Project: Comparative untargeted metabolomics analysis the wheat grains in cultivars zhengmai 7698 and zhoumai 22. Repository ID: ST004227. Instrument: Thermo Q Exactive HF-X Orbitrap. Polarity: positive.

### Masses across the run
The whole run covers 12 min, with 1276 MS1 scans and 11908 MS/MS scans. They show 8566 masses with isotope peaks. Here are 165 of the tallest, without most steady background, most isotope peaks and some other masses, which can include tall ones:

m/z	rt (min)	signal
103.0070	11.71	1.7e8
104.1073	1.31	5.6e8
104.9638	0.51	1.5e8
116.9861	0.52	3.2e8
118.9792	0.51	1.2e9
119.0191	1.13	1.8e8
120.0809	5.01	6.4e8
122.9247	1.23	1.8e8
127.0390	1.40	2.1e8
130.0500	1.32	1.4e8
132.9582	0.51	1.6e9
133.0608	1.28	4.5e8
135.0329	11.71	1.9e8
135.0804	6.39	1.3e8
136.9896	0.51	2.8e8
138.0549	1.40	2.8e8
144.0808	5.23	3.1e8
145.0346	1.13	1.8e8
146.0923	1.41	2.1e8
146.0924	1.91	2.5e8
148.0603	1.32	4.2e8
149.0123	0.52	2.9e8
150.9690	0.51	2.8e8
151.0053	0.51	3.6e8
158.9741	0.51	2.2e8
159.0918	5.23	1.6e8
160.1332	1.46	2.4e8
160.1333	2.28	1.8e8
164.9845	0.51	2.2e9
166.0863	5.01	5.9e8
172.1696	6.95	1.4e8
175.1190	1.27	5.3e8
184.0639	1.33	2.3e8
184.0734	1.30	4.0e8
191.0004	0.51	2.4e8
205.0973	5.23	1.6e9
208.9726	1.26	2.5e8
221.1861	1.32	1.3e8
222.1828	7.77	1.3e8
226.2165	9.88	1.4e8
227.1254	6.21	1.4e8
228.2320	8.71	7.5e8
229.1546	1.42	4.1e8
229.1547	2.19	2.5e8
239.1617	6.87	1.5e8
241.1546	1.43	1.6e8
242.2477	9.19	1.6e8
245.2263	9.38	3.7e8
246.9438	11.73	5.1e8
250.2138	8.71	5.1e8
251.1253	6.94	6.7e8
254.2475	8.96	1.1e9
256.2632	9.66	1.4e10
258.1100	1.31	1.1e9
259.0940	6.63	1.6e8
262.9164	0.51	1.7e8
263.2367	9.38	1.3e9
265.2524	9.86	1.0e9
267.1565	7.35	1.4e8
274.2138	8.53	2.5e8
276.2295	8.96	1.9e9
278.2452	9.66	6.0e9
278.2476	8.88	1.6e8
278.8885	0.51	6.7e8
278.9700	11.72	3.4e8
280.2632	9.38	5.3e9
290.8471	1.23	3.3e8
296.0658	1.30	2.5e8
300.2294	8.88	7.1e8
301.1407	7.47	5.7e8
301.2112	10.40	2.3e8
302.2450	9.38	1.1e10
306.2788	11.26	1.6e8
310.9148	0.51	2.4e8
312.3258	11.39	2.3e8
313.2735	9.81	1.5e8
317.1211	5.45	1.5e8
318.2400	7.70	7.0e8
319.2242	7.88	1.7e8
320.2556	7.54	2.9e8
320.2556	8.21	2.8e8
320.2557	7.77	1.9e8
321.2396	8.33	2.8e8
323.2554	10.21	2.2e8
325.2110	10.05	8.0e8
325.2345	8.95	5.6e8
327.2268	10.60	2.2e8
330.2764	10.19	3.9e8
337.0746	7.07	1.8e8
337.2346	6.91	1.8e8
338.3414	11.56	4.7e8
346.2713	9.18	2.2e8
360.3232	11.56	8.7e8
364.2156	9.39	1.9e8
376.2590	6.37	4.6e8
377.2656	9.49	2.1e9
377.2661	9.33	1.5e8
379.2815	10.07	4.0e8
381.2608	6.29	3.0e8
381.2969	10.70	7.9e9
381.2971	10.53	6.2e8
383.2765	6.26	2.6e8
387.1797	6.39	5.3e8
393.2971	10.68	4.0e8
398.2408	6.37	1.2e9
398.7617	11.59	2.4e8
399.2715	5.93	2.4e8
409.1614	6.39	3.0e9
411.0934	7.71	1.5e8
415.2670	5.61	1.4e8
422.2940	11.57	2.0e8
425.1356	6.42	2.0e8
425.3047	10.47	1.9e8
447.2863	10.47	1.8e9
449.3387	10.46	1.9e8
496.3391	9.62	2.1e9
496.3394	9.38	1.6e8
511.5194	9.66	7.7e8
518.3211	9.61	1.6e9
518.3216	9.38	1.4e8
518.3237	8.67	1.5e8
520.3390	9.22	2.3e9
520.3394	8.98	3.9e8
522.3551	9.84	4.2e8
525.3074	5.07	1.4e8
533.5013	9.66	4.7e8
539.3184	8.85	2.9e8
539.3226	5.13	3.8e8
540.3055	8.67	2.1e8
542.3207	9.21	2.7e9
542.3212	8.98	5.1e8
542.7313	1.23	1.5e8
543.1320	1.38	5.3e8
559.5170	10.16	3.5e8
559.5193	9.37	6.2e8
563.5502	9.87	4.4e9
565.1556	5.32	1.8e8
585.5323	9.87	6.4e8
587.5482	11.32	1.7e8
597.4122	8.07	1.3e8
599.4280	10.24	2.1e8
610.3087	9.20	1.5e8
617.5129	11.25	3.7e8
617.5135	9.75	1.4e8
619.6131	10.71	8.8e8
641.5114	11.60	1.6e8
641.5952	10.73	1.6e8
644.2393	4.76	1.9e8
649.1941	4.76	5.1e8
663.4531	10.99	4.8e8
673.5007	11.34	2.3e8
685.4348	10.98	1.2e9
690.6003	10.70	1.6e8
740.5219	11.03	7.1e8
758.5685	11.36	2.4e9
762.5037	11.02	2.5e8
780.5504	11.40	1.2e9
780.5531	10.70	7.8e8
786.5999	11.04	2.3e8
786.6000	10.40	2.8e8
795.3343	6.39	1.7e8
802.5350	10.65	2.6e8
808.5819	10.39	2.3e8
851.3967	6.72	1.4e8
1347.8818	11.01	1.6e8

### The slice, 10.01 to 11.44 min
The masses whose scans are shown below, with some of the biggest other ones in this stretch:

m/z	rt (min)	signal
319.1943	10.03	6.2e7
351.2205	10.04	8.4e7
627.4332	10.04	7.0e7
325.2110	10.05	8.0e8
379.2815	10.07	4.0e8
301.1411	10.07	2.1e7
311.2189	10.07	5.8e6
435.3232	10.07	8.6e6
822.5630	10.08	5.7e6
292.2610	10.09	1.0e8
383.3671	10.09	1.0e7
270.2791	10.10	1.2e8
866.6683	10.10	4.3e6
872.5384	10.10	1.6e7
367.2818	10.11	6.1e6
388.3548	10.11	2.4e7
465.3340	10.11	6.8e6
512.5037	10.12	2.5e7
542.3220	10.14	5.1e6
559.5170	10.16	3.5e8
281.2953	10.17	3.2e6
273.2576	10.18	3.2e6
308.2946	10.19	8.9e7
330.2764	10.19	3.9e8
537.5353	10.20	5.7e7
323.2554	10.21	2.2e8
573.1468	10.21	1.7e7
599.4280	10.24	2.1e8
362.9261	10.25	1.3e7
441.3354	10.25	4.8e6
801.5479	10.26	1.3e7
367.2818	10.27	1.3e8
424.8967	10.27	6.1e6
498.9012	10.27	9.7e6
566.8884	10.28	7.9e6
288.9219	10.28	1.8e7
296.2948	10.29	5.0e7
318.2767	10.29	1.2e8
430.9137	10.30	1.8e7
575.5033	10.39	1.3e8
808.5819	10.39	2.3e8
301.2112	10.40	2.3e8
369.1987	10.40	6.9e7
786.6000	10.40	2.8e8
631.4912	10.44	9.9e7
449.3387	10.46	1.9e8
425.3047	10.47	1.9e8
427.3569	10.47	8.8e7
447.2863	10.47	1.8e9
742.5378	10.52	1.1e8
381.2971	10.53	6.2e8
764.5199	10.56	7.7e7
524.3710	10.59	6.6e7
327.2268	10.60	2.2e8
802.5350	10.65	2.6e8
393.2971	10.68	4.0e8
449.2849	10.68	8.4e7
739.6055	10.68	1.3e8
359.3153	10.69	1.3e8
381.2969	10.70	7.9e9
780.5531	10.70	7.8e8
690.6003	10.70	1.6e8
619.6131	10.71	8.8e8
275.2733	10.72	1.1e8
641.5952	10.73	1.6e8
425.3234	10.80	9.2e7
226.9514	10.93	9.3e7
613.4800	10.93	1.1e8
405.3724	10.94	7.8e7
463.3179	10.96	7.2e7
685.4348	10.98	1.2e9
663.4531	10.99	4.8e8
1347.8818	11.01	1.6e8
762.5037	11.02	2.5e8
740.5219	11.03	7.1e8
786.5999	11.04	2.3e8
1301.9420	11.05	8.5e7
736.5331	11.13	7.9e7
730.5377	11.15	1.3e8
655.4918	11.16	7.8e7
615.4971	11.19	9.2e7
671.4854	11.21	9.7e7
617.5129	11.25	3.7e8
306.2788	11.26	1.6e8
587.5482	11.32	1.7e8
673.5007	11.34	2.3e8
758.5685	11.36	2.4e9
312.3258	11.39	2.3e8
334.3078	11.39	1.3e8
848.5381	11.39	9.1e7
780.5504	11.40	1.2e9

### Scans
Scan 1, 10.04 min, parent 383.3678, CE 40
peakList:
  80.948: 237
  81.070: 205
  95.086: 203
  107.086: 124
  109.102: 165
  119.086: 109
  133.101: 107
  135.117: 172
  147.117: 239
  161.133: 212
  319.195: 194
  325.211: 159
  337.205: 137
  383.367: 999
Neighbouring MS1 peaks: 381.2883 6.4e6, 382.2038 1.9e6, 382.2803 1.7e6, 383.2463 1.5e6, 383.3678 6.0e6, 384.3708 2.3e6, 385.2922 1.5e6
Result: Ion formula C28H47+; adduct and structure open. Estimated probability 1.00. Class: Steroids and steroid derivatives.
Chance of each structure: 26% Campesterol, CC(C)C(C)CCC(C)C1CCC2C3CC=C4CC(O)CCC4(C)C3CCC12C as [M+H-H2O]+; 4% 6alpha-hydroxycampestanol, CC(C)C(C)CCC(C)C1CCC2C3CC(O)C4CC(O)CCC4(C)C3CCC12C as [M+H-2H2O]+; 70% none of these
Peaks: 383.367 C28H47+ precursor; 161.133 C12H17+; 147.117 C11H15+; 135.117 C10H15+; 133.101 C10H13+; 119.086 C9H11+; 109.102 C8H13+; 107.086 C8H11+; 95.086 C7H11+; 81.070 C6H9+

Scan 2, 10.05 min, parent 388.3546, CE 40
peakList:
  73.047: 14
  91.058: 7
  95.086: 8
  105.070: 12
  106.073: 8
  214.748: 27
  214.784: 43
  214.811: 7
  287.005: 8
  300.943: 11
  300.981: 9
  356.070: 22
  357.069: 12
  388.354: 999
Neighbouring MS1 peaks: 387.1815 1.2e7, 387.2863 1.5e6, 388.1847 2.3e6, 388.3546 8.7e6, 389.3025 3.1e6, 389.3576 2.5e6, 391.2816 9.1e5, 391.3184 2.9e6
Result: Fragments with one fitting formula: 105.070 C8H9+, 95.086 C7H11+.

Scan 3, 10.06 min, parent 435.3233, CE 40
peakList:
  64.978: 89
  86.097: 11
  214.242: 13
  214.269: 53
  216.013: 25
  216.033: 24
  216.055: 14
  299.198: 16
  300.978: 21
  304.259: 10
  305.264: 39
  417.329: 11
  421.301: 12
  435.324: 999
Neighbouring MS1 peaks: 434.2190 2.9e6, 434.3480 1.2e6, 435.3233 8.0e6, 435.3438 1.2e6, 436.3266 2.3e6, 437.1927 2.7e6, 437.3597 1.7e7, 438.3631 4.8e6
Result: Fragments with one fitting formula: 86.097 C5H12N+.

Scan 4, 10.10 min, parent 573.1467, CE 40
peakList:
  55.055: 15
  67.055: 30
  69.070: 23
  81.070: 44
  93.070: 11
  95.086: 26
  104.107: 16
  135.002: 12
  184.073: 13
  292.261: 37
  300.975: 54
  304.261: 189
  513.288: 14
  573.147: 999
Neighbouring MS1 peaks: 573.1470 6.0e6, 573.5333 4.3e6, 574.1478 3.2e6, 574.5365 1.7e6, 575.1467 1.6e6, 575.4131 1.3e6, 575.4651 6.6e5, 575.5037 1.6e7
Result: Fragments with one fitting formula: 104.107 C5H14NO+, 95.086 C7H11+, 93.070 C7H9+, 81.070 C6H9+, 69.070 C5H9+, 67.055 C5H7+, 55.055 C4H7+.

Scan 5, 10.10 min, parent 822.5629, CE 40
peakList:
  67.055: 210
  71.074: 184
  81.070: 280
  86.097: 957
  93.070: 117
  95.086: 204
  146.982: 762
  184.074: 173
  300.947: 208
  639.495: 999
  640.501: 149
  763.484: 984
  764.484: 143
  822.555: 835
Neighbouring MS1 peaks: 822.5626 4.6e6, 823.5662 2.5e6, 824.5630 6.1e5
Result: Fragments with one fitting formula: 95.086 C7H11+, 93.070 C7H9+, 86.097 C5H12N+, 81.070 C6H9+, 67.055 C5H7+.

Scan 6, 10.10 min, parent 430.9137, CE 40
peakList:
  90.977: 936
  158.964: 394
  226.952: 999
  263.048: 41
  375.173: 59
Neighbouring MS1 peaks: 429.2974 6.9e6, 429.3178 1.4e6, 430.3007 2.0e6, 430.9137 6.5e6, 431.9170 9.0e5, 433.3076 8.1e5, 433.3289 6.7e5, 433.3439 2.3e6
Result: Likely salt cluster ion. Estimated probability 0.80.

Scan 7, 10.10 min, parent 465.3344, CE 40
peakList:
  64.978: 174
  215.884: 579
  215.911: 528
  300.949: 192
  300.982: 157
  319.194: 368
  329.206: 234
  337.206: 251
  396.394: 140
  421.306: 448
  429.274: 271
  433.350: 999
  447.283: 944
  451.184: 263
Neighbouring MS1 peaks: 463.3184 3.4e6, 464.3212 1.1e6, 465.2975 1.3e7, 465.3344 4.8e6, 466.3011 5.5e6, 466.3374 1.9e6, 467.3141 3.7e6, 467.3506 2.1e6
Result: Tentative composition C24H50O6P+. Another ion of the same compound would help confirm this. The spectrum may be mixed.

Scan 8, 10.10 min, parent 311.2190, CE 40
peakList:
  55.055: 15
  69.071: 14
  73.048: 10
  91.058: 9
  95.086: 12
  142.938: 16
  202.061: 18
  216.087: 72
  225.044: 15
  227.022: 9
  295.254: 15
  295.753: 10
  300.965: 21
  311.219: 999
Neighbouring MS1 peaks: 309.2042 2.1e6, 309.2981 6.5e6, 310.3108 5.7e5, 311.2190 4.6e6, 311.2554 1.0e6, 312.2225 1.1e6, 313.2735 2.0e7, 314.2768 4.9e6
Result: Fragments with one fitting formula: 95.086 C7H11+, 69.071 C5H9+, 55.055 C4H7+.

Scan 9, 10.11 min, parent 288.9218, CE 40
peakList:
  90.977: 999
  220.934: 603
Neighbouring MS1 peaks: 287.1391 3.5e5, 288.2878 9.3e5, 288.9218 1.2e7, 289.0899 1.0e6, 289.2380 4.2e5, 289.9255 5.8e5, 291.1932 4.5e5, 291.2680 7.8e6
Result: Likely inorganic or metal-containing ion. Estimated probability 0.65.

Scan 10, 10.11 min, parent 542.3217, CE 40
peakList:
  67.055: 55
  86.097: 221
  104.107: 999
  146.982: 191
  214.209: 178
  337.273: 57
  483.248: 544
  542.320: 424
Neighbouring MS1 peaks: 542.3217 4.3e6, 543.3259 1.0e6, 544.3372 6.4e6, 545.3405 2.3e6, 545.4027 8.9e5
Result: Ion C26H50NNaO7P+, likely [M+Na]+ of C26H50NO7P; structure open. Estimated probability 0.96. Class: Glycerophospholipids.
Peaks: 542.320 C26H50NNaO7P+ precursor; 483.248 C23H41NaO7P+ loss of C3H9N; 337.273 C19H38NaO3+; 146.982 C2H5NaO4P+; 104.107 C5H14NO+; 86.097 C5H12N+; 67.055 C5H7+

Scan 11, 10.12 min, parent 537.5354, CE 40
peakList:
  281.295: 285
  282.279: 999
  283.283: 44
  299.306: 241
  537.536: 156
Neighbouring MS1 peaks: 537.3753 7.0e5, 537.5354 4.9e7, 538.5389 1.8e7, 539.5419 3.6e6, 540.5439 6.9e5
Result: [M+H]+ of C34H68N2O2; a weak lead is N-[2-(hexadecanoylamino)ethyl]hexadecanamide, CCCCCCCCCCCCCCCC(=O)NCCNC(=O)CCCCCCCCCCCCCCC or something close to it. Estimated probability 0.68.
Peaks: 537.536 C34H69N2O2+ precursor; 299.306 C18H39N2O+; 282.279 C18H36NO+; 281.295 C18H37N2+

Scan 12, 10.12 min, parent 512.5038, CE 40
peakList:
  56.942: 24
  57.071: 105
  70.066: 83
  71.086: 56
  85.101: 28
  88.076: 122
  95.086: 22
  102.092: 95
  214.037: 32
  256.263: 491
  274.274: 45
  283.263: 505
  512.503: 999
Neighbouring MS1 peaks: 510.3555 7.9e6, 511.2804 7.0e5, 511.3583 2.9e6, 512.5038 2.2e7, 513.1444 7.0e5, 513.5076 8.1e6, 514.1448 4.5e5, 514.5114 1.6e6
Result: Ion formula C32H66NO3+; adduct and structure open. Estimated probability 0.99.
Peaks: 512.503 C32H66NO3+ precursor; 283.263 C18H35O2+; 274.274 C16H36NO2+; 256.263 C16H34NO+; 102.092 C5H12NO+; 95.086 C7H11+; 88.076 C4H10NO+; 85.101 C6H13+; 71.086 C5H11+; 70.066 C4H8N+; 57.071 C4H9+

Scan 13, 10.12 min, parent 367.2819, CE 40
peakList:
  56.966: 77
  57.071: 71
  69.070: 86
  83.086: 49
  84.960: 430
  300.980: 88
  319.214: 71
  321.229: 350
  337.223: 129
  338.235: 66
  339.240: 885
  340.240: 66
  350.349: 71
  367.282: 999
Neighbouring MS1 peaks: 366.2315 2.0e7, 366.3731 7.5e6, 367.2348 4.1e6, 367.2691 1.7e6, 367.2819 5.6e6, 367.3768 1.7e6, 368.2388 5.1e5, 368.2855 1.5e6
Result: Fragments with one fitting formula: 83.086 C6H11+, 69.070 C5H9+, 57.071 C4H9+. The spectrum may be mixed.

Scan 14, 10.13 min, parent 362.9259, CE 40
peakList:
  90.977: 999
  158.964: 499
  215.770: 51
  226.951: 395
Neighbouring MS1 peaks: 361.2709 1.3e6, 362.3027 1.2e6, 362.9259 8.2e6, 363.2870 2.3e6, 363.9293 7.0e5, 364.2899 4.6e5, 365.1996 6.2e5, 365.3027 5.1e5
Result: Likely salt cluster ion. Estimated probability 0.80.

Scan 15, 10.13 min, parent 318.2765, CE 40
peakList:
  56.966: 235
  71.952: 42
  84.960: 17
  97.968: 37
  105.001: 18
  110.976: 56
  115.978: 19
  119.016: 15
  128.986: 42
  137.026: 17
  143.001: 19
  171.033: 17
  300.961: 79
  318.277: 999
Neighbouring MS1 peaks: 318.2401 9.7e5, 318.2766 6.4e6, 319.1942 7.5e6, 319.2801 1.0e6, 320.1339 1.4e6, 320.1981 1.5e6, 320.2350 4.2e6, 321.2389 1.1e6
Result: Ion formula C19H37NNaO+; adduct and structure open. Another ion of the same compound would help confirm this.

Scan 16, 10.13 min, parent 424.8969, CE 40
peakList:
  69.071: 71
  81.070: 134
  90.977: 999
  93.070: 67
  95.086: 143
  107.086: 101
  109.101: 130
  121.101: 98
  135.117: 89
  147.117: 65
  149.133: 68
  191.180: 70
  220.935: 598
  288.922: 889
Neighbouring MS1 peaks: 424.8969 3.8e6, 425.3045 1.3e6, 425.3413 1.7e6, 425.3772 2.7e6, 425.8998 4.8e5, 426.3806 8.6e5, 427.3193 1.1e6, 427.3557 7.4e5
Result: Fragments with one fitting formula: 149.133 C11H17+, 147.117 C11H15+, 135.117 C10H15+, 121.101 C9H13+, 109.101 C8H13+, 107.086 C8H11+, 95.086 C7H11+, 93.070 C7H9+, 81.070 C6H9+, 69.071 C5H9+. The spectrum may be mixed.

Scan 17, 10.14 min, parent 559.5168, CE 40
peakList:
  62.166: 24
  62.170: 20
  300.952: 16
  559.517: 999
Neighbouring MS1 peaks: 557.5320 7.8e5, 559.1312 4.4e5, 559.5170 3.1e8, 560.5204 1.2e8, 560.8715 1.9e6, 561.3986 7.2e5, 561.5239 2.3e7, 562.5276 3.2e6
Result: Appears at about the same time as scan 11, and together they fit one molecule, C34H68N2O2, as [M+H]+ there and [M+Na]+ here. That would make the ion C34H68N2NaO2+.

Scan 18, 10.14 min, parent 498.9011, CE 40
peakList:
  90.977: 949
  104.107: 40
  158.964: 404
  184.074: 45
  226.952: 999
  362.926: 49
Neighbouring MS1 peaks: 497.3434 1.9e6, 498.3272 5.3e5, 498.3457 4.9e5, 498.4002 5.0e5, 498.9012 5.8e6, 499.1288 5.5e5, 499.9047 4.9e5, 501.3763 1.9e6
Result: Likely salt cluster ion. Estimated probability 0.96.

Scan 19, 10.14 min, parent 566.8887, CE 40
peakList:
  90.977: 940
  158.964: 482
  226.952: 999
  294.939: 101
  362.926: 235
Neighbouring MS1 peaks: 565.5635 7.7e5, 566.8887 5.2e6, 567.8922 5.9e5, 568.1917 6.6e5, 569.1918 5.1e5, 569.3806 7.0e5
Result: Likely salt cluster ion. Estimated probability 0.80.

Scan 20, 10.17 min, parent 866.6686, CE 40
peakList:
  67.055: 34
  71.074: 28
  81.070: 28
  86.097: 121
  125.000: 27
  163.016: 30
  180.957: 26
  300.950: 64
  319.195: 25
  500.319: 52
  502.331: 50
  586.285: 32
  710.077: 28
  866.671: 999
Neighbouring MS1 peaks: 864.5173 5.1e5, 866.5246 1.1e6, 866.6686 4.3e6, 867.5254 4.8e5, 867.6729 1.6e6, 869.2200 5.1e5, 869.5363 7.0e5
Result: Fragments with one fitting formula: 86.097 C5H12N+, 81.070 C6H9+, 67.055 C5H7+.

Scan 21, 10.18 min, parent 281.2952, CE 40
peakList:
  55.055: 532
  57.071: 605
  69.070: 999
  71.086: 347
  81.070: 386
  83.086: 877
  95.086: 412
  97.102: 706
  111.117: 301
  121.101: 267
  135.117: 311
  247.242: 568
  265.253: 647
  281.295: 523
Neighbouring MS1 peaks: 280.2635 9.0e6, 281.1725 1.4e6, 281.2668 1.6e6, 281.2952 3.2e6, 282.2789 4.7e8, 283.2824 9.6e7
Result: Appears at about the same time as scan 11, which has this ion among its fragments, so it may be a piece formed before the scan. Without that clue: Fragments with one fitting formula: 111.117 C8H15+, 97.102 C7H13+, 95.086 C7H11+, 83.086 C6H11+, 81.070 C6H9+, 71.086 C5H11+, 69.070 C5H9+, 57.071 C4H9+, 55.055 C4H7+. The spectrum may be mixed.

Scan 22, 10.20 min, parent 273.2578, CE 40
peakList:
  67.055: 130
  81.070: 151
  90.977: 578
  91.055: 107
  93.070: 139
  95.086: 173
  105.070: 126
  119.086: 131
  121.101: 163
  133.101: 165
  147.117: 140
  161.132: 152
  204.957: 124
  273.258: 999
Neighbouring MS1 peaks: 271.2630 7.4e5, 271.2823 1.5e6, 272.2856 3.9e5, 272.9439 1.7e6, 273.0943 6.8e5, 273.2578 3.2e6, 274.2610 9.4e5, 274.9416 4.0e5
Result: Ion formula C20H33+; adduct and structure open. Estimated probability 1.00.
Peaks: 273.258 C20H33+ precursor; 161.132 C12H17+ loss of C8H16; 147.117 C11H15+ loss of C9H18; 133.101 C10H13+ loss of C10H20; 121.101 C9H13+ loss of C11H20; 119.086 C9H11+ loss of C11H22; 105.070 C8H9+ loss of C12H24; 95.086 C7H11+ loss of C13H22; 93.070 C7H9+ loss of C13H24; 91.055 C7H7+ loss of C13H26; 81.070 C6H9+ loss of C14H24; 67.055 C5H7+

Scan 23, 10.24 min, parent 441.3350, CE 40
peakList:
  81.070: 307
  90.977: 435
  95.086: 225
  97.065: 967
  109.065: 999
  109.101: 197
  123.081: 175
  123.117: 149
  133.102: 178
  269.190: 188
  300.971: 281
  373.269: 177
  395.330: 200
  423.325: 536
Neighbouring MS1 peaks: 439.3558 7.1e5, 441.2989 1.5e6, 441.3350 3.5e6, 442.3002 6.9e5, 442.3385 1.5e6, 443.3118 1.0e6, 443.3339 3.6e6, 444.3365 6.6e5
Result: Neutral losses: H2O to 423.325, CH2O2 to 395.330. Fragments with one fitting formula: 133.102 C10H13+, 123.117 C9H15+, 123.081 C8H11O+, 109.101 C8H13+, 109.065 C7H9O+, 97.065 C6H9O+, 95.086 C7H11+, 81.070 C6H9+.

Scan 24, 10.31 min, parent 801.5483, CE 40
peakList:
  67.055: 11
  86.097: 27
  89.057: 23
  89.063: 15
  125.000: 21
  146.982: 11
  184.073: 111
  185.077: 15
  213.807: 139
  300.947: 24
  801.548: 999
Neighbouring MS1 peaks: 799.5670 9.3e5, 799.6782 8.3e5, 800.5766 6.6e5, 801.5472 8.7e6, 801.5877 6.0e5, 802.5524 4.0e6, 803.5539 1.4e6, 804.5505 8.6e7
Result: Fragments with one fitting formula: 86.097 C5H12N+, 67.055 C5H7+.

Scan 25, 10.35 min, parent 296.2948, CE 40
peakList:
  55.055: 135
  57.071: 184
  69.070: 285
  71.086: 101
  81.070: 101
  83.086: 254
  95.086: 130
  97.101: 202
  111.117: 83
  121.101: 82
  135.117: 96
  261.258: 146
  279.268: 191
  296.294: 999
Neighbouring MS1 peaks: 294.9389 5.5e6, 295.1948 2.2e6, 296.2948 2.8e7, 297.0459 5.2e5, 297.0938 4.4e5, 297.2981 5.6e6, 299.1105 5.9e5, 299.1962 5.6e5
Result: Tentatively the lipid FA 19:1 amide (C19H37NO, [M+H]+). Estimated probability 0.59.
Peaks: 296.294 C19H38NO+ precursor; 279.268 C19H35O+ loss of NH3; 261.258 C19H33+ loss of H2O + NH3; 135.117 C10H15+; 121.101 C9H13+; 111.117 C8H15+ loss of C11H23NO; 97.101 C7H13+ loss of C12H25NO; 95.086 C7H11+; 83.086 C6H11+; 81.070 C6H9+; 71.086 C5H11+; 69.070 C5H9+; 57.071 C4H9+; 55.055 C4H7+

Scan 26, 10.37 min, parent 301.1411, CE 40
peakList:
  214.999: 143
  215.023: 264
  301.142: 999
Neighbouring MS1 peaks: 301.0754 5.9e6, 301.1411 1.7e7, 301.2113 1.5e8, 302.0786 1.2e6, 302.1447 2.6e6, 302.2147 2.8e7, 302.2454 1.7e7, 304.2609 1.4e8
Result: Ion formula C16H22NaO4+; adduct and structure open. This scan alone may not settle the call. The spectrum may be mixed.

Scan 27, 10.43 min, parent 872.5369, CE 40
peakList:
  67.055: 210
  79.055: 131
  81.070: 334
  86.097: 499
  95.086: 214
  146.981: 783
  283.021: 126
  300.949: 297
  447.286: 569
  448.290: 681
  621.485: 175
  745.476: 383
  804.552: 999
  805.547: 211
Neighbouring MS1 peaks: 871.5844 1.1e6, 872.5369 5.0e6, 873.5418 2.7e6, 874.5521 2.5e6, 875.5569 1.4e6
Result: Fragments with one fitting formula: 95.086 C7H11+, 86.097 C5H12N+, 81.070 C6H9+, 79.055 C6H7+, 67.055 C5H7+. Often a marker: 86.097 (leucine or isoleucine immonium); isomers are possible.

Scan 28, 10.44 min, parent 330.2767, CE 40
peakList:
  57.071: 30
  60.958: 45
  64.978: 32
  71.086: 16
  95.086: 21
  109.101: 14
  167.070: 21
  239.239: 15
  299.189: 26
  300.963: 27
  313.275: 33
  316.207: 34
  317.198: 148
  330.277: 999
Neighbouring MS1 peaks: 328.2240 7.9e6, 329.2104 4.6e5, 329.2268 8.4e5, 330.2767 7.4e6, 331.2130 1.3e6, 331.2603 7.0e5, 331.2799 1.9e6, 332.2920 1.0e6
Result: Ion formula C20H37NNaO+; adduct and structure open. Another ion of the same compound would help confirm this.

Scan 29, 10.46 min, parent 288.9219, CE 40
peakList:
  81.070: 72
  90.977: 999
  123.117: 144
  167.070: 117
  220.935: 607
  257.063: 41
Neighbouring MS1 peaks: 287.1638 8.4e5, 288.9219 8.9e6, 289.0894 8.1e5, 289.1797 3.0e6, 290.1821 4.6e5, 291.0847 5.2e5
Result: Likely inorganic or metal-containing ion. Estimated probability 0.80.

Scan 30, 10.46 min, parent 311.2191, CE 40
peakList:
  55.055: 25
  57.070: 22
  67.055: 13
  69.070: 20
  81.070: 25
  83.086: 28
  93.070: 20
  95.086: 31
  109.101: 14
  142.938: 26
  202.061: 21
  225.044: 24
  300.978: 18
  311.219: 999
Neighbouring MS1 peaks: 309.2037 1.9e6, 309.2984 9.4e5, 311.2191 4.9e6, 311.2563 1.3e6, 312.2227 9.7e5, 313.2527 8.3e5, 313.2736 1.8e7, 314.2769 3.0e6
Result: Ion C16H32NaO4+, likely [M+Na]+ of C16H32O4; structure open. This scan alone may not settle the call. Estimated probability 0.75.
Peaks: 311.219 C16H32NaO4+ precursor; 109.101 C8H13+; 95.086 C7H11+; 93.070 C7H9+; 83.086 C6H11+; 81.070 C6H9+; 69.070 C5H9+; 67.055 C5H7+; 57.070 C4H9+; 55.055 C4H7+

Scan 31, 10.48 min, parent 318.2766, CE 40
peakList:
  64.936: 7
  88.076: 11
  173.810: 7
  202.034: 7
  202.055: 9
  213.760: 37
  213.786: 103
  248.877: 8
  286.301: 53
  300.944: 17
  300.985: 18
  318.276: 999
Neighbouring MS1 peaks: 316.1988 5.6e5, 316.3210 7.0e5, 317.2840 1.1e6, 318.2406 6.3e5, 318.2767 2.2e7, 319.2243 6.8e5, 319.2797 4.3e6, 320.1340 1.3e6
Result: Comes out with scan 25, and together they fit one molecule, C19H37NO, as [M+H]+ there and [M+Na]+ here. That would make the ion C19H37NNaO+.

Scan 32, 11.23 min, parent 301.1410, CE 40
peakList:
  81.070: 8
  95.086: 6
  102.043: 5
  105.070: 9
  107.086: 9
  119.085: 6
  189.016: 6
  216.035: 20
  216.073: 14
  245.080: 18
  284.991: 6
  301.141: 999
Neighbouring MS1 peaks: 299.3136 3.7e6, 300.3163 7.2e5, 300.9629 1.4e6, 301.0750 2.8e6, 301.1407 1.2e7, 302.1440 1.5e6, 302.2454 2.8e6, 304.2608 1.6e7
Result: Tentative composition C16H22NaO4+. Estimated probability 0.74.
Chance of each structure for C16H22O4 [M+Na]+: 14% CC(C)=CCc1c(O)cc(O)c(C(=O)CC(C)C)c1O; 5% CCC(C)C(=O)c1c(O)cc(O)c(CC=C(C)C)c1O; 4% CCCCC(=O)c1c(O)cc(O)c(CC=C(C)C)c1O; 77% none of these
Peaks: 301.141 C16H22NaO4+ precursor; 245.080 C12H14NaO4+ loss of C4H8; 189.016 C8H6NaO4+ loss of C8H16; 119.085 C9H11+ loss of C7H11NaO4; 107.086 C8H11+ loss of C8H11NaO4; 105.070 C8H9+ loss of C8H13NaO4; 95.086 C7H11+; 81.070 C6H9+

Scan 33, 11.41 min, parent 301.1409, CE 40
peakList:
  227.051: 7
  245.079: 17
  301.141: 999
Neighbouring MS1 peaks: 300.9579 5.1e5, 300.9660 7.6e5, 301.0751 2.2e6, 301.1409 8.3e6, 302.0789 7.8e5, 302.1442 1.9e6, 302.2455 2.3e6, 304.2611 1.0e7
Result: [M+Na]+ of C16H22O4; a weak lead is Dibutyl phthalate, CCCCOC(=O)c1ccccc1C(=O)OCCCC or something close to it. This scan alone may not settle the call. Estimated probability 0.57.
Peaks: 301.141 C16H22NaO4+ precursor; 245.079 C12H14NaO4+ loss of C4H8

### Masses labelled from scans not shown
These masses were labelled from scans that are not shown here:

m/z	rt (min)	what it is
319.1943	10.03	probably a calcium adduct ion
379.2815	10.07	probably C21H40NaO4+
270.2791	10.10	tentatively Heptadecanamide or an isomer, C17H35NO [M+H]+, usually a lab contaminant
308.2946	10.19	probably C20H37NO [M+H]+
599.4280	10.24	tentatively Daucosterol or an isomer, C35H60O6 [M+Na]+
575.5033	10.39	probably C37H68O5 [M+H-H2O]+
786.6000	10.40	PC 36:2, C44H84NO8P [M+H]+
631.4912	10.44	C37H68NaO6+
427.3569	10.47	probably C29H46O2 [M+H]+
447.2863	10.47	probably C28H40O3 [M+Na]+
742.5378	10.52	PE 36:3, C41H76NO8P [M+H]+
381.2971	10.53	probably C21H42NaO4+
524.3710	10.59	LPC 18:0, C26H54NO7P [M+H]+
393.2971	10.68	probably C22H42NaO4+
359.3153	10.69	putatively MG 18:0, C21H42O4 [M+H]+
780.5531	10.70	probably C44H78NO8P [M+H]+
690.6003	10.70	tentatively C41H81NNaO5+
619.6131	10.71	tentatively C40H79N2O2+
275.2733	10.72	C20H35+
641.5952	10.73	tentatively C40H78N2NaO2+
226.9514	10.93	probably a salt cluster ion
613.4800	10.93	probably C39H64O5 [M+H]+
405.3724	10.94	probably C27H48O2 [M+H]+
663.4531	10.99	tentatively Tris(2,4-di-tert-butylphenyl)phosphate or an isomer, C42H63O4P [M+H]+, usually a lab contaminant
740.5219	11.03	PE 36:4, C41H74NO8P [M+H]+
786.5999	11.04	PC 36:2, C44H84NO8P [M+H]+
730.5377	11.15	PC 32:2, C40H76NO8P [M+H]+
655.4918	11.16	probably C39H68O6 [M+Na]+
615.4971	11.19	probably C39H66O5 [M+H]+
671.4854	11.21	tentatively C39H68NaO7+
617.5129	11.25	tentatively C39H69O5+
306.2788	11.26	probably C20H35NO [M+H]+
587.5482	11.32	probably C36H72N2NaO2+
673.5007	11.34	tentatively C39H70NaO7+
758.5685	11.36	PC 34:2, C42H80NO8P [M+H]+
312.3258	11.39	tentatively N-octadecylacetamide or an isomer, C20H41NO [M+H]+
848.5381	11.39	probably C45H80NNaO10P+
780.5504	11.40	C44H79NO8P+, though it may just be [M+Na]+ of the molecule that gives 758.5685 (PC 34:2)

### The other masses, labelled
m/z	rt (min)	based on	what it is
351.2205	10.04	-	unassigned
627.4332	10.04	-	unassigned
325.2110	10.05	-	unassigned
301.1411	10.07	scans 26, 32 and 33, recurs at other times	tentatively Dibutyl phthalate or an isomer, C16H22O4 [M+Na]+, usually a lab contaminant (perhaps background, or a peak's tail)
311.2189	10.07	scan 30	probably C16H32O4 [M+Na]+
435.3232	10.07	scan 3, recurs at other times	unassigned (perhaps background, or a peak's tail)
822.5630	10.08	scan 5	unassigned
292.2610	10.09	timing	probably [M+Na]+ of the molecule that gives 270.2791 (tentatively Heptadecanamide or an isomer), usually a lab contaminant
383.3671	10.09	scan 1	C28H47+
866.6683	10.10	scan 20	unassigned
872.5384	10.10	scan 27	unassigned
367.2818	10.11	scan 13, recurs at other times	unassigned (perhaps background, or a peak's tail)
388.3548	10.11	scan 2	unassigned
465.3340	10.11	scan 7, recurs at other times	tentatively C24H50O6P+ (the spectrum may be mixed) (perhaps background, or a peak's tail)
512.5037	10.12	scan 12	C32H66NO3+
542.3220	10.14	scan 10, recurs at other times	probably C26H50NO7P [M+Na]+ (perhaps background, or a peak's tail)
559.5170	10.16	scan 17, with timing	probably [M+Na]+ of the molecule that gives 537.5353 (tentatively N-[2-(hexadecanoylamino)ethyl]hexadecanamide or an isomer), usually a lab contaminant
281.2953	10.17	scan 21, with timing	probably an in-source fragment of the molecule that gives 537.5353 (tentatively N-[2-(hexadecanoylamino)ethyl]hexadecanamide or an isomer), usually a lab contaminant
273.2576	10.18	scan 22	C20H33+
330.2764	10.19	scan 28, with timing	probably [M+Na]+ of the molecule that gives 308.2946 (C20H37NO)
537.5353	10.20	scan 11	tentatively N-[2-(hexadecanoylamino)ethyl]hexadecanamide or an isomer, C34H68N2O2 [M+H]+, usually a lab contaminant
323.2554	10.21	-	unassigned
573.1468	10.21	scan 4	unassigned
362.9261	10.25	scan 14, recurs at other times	probably a salt cluster ion (perhaps background, or a peak's tail)
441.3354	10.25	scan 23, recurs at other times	unassigned (perhaps background, or a peak's tail)
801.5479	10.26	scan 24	unassigned
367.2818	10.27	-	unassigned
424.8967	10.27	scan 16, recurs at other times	unassigned (perhaps background, or a peak's tail)
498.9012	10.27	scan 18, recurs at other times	probably a salt cluster ion (perhaps background, or a peak's tail)
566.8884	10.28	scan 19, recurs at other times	probably a salt cluster ion (perhaps background, or a peak's tail)
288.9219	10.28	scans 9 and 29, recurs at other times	probably an inorganic or metal-containing ion (perhaps background, or a peak's tail)
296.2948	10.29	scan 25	tentatively FA 19:1 amide, C19H37NO [M+H]+, usually a lab contaminant
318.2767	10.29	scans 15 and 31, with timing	probably [M+Na]+ of the molecule that gives 296.2948 (tentatively FA 19:1 amide), usually a lab contaminant
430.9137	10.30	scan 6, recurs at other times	probably a salt cluster ion (perhaps background, or a peak's tail)
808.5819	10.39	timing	probably [M+Na]+ of the molecule that gives 786.6000 (PC 36:2)
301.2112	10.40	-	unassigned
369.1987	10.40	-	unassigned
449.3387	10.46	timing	probably [M+Na]+ of the molecule that gives 427.3569 (C29H46O2)
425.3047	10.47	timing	probably [M+H]+ of the molecule that gives 447.2863 (C28H40O3)
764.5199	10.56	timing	probably [M+Na]+ of the molecule that gives 742.5378 (PE 36:3)
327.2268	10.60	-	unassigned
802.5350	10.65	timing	probably [M+Na]+ of the molecule that gives 780.5531 (C44H78NO8P)
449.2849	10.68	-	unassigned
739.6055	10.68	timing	probably [2M+Na]+ of the molecule that gives 359.3153 (putatively MG 18:0)
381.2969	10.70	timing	probably [M+Na]+ of the molecule that gives 359.3153 (putatively MG 18:0)
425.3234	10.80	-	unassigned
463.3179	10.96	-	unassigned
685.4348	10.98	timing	probably [M+Na]+ of the molecule that gives 663.4531 (tentatively Tris(2,4-di-tert-butylphenyl)phosphate or an isomer), usually a lab contaminant
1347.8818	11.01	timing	probably [2M+Na]+ of the molecule that gives 663.4531 (tentatively Tris(2,4-di-tert-butylphenyl)phosphate or an isomer), usually a lab contaminant
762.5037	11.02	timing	probably [M+Na]+ of the molecule that gives 740.5219 (PE 36:4)
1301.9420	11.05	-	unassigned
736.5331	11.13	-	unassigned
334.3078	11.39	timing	probably [M+Na]+ of the molecule that gives 312.3258 (tentatively N-octadecylacetamide or an isomer)

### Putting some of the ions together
- At 10.10 min, 2 masses probably come from one molecule, tentatively Heptadecanamide or an isomer (C17H35NO), usually a lab contaminant: 270.2791 [M+H]+ and 292.2610 [M+Na]+.
- At 10.19 min, 2 masses probably come from one molecule, C20H37NO: 308.2946 [M+H]+ and 330.2764 [M+Na]+.
- At 10.20 min, 3 masses probably come from one molecule, tentatively N-[2-(hexadecanoylamino)ethyl]hexadecanamide or an isomer (C34H68N2O2), usually a lab contaminant: 537.5353 [M+H]+, 559.5170 [M+Na]+ and 281.2953 fragment.
- At 10.29 min, 2 masses probably come from one molecule, tentatively FA 19:1 amide (C19H37NO), usually a lab contaminant: 296.2948 [M+H]+ and 318.2767 [M+Na]+.
- At 10.40 min, 2 masses probably come from one molecule, PC 36:2 (C44H84NO8P): 786.6000 [M+H]+ and 808.5819 [M+Na]+.
- At 10.47 min, 2 masses probably come from one molecule, C28H40O3: 447.2863 [M+Na]+ and 425.3047 [M+H]+.
- At 10.47 min, 2 masses probably come from one molecule, C29H46O2: 427.3569 [M+H]+ and 449.3387 [M+Na]+.
- At 10.52 min, 2 masses probably come from one molecule, PE 36:3 (C41H76NO8P): 742.5378 [M+H]+ and 764.5199 [M+Na]+.
- At 10.69 min, 3 masses probably come from one molecule, putatively MG 18:0 (C21H42O4): 359.3153 [M+H]+, 381.2969 [M+Na]+ and 739.6055 [2M+Na]+.
- At 10.70 min, 2 masses probably come from one molecule, C44H78NO8P: 780.5531 [M+H]+ and 802.5350 [M+Na]+.
- At 10.99 min, 3 masses probably come from one molecule, tentatively Tris(2,4-di-tert-butylphenyl)phosphate or an isomer (C42H63O4P), usually a lab contaminant: 663.4531 [M+H]+, 685.4348 [M+Na]+ and 1347.8818 [2M+Na]+.
- At 11.03 min, 2 masses probably come from one molecule, PE 36:4 (C41H74NO8P): 740.5219 [M+H]+ and 762.5037 [M+Na]+.
- At 11.39 min, 2 masses probably come from one molecule, tentatively N-octadecylacetamide or an isomer (C20H41NO): 312.3258 [M+H]+ and 334.3078 [M+Na]+.